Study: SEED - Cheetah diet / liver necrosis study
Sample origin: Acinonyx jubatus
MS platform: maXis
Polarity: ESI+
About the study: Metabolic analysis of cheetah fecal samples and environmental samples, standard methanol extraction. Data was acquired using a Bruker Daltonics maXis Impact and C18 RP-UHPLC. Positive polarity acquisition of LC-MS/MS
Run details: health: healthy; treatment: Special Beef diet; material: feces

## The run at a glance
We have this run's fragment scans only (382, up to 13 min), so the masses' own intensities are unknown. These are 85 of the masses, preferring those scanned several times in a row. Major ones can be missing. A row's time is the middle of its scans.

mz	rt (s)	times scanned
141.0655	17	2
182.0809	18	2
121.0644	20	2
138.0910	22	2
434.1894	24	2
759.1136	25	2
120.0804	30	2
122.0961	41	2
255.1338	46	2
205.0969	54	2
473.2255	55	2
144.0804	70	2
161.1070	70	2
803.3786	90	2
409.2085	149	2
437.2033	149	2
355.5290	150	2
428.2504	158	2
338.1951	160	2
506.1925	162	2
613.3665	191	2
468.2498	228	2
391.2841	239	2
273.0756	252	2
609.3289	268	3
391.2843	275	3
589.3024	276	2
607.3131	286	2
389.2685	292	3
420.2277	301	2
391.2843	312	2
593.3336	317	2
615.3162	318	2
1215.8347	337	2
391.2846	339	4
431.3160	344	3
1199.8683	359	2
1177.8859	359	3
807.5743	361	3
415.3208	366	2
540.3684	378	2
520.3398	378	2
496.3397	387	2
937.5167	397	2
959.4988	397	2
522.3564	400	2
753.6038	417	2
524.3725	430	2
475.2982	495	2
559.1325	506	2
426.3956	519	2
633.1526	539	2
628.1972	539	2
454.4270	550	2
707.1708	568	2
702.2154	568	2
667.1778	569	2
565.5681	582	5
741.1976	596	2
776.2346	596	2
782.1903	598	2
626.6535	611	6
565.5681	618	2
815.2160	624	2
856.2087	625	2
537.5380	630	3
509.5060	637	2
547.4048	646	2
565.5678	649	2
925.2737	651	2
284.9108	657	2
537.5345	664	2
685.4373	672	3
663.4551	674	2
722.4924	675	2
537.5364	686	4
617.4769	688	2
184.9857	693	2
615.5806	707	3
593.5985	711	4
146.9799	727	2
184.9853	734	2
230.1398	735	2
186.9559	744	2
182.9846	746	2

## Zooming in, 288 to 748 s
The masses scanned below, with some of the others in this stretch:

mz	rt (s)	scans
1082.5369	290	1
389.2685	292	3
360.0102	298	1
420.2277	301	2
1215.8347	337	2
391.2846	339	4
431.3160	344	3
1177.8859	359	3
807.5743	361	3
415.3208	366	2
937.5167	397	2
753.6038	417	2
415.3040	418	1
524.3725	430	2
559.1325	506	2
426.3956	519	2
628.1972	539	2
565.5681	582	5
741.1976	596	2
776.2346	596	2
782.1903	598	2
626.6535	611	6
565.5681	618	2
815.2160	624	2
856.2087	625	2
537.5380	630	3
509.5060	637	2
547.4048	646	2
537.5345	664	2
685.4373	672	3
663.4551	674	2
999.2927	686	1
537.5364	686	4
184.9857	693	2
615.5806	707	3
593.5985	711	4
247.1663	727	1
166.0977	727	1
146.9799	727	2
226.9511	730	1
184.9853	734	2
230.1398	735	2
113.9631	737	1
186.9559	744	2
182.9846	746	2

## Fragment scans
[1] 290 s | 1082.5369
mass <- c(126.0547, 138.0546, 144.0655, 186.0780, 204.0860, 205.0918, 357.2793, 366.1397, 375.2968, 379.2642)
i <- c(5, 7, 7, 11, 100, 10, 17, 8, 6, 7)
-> Small ions: 144.0655 C6H10NO3+, 138.0546 C7H8NO2+, 126.0547 C6H8NO2+.

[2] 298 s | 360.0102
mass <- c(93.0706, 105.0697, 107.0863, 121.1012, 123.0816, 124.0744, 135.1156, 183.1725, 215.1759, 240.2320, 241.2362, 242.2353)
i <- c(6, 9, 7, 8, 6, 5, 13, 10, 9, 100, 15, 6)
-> Small ions: 121.1012 C9H13+, 105.0697 C8H9+.

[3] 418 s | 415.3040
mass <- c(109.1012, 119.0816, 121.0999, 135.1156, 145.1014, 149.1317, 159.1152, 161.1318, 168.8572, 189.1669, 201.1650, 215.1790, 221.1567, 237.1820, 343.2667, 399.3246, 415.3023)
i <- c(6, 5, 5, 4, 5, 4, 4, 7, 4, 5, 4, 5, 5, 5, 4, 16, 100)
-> Small ions: 161.1318 C12H17+, 149.1317 C11H17+, 145.1014 C11H13+, 119.0816 C4H11N2O2+, 109.1012 C8H13+.

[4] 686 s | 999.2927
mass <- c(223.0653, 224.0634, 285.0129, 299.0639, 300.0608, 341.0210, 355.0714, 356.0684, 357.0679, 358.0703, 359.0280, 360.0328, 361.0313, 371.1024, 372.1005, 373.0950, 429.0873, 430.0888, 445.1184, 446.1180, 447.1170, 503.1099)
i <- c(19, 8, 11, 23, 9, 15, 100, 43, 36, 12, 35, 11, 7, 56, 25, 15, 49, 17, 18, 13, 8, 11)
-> Reads as siloxane background ion.

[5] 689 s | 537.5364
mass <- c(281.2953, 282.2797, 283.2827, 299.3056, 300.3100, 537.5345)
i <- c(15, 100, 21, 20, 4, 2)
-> Tentatively N-[2-(hexadecanoylamino)ethyl]hexadecanamide, CCCCCCCCCCCCCCCC(=O)NCCNC(=O)CCCCCCCCCCCCCCC or a related isomer (C34H68N2O2, [M+H]+). Class: Fatty Acyls.
Peak formulas, by exact mass: 537.5345 precursor | 299.3056 C18H39N2O+ | 282.2797 C18H36NO+ | 281.2953 C18H37N2+

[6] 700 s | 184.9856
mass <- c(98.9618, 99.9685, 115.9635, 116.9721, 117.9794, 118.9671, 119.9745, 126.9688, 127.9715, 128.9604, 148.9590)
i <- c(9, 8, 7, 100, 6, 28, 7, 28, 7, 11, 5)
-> Reads as inorganic or metal-containing ion.

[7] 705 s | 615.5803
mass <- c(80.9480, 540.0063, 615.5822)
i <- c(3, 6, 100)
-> Reads as inorganic or metal-containing ion. This scan alone may not settle the call.

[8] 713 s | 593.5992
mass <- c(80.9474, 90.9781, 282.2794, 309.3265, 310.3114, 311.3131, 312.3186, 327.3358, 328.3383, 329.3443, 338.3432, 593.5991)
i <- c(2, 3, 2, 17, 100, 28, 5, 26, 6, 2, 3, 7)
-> Best ion formula, uncertain: C38H77N2O2+. The call may need more than this one scan.

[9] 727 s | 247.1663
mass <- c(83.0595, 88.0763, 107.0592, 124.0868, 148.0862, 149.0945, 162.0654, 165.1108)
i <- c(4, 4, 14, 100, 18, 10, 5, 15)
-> Best ion formula, uncertain: C12H19N6+.
Peak formulas, by exact mass: 148.0862 C8H10N3+ loss of C4H9N3 | 124.0868 C6H10N3+ loss of C6H9N3 | 107.0592 C6H7N2+ loss of C6H12N4 | 83.0595 C4H7N2+ loss of C8H12N4

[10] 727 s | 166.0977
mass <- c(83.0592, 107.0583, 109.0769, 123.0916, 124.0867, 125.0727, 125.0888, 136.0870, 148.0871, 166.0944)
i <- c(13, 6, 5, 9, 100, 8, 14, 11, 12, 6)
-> C8H12N3O+; most likely C8H11N3O as [M+H]+. No structure assigned.
Peak formulas, by exact mass: 148.0871 C8H10N3+ loss of H2O | 136.0870 C7H10N3+ loss of CH2O | 124.0867 C6H10N3+ loss of C2H2O | 123.0916 C7H11N2+ loss of HNCO | 83.0592 C4H7N2+ loss of C4H5NO
Possible structures for C8H11N3O [M+H]+ (probability): 0.09 N-(2,5-dimethylpyrimidin-4-yl)acetamide, CC(=O)Nc1nc(C)ncc1C (in silico) | 0.04 CC(=O)Nc1cnc(C)nc1C (in silico) | 0.04 CC(=O)Nc1nc(C)cnc1C (in silico) | 0.83 other

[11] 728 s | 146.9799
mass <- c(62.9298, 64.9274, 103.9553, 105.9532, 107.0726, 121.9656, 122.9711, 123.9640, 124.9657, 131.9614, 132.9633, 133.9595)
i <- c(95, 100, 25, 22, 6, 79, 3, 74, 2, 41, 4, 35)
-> Reads as inorganic or metal-containing ion.

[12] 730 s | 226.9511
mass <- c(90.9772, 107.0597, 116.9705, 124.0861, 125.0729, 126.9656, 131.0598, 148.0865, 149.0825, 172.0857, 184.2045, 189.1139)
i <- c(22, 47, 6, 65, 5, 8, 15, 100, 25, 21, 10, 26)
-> Reads as salt cluster ion. This scan alone may not settle the call.

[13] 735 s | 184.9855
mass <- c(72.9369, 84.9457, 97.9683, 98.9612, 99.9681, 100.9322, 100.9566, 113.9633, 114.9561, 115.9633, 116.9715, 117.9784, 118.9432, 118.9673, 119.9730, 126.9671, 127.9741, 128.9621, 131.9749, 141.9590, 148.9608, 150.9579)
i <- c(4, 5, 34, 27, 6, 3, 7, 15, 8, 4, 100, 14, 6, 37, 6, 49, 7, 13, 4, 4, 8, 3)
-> Reads as inorganic or metal-containing ion.

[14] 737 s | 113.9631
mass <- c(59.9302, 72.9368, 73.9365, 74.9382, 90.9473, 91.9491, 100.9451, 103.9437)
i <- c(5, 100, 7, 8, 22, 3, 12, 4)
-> Reads as inorganic or metal-containing ion.

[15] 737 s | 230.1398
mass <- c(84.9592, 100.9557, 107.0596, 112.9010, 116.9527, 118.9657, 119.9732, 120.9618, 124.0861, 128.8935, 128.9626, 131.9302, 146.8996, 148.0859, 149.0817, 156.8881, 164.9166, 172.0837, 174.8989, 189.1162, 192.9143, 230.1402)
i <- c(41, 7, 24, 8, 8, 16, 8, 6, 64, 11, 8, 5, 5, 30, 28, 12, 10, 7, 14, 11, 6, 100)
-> Best ion formula, uncertain: C12H16N5+. This scan alone may not settle the call.

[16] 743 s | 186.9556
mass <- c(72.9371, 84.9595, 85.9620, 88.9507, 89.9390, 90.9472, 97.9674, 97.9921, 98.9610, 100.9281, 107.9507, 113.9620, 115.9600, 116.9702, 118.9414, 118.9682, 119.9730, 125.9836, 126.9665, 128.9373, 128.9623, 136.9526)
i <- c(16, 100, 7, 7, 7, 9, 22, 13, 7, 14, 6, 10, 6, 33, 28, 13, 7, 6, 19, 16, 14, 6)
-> Reads as inorganic or metal-containing ion.

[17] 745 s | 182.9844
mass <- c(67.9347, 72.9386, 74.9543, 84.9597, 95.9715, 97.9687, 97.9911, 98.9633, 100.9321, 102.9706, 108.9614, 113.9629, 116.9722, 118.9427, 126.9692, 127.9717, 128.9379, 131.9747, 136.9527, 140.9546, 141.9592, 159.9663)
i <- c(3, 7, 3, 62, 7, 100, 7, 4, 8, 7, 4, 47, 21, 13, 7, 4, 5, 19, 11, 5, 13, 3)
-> Reads as inorganic or metal-containing ion.

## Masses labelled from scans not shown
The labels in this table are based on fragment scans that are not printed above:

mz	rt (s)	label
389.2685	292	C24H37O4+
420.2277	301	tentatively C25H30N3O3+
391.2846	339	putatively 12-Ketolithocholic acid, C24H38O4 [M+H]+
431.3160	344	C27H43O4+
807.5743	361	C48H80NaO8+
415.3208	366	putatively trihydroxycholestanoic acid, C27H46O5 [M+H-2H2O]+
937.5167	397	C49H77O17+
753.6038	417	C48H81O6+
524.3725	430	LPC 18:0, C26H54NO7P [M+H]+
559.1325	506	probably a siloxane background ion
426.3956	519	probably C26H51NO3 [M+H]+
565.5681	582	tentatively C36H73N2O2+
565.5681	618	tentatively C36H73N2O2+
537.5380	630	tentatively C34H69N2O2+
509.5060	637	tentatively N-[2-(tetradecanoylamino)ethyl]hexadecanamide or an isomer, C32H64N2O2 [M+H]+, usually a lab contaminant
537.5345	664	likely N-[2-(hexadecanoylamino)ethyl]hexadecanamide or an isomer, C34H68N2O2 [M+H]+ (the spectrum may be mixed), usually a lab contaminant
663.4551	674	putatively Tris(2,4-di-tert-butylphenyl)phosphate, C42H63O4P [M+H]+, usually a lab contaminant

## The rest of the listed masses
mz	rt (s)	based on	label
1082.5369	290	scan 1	not assigned
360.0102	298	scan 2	not assigned
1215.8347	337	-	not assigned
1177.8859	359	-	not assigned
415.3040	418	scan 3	not assigned
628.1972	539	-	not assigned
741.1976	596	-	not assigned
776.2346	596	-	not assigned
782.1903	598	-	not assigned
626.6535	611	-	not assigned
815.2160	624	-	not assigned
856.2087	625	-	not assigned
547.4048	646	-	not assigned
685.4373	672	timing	probably [M+Na]+ of the molecule that gives 663.4551 (putatively Tris(2,4-di-tert-butylphenyl)phosphate), usually a lab contaminant
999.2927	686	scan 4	probably a siloxane background ion
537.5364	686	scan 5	tentatively N-[2-(hexadecanoylamino)ethyl]hexadecanamide or an isomer, C34H68N2O2 [M+H]+, usually a lab contaminant
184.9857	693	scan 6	probably an inorganic or metal-containing ion
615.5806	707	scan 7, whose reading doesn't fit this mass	not assigned
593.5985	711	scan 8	tentatively C38H77N2O2+
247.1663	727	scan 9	tentatively C12H19N6+
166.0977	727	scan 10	probably C8H11N3O [M+H]+
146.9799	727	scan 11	probably an inorganic or metal-containing ion
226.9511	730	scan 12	probably a salt cluster ion
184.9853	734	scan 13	probably an inorganic or metal-containing ion
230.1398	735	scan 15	tentatively C12H16N5+
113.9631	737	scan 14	probably an inorganic or metal-containing ion
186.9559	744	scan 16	probably an inorganic or metal-containing ion
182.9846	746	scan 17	probably an inorganic or metal-containing ion

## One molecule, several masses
- At 674 s, 2 masses probably come from one molecule, putatively Tris(2,4-di-tert-butylphenyl)phosphate (C42H63O4P), usually a lab contaminant: 663.4551 [M+H]+ and 685.4373 [M+Na]+.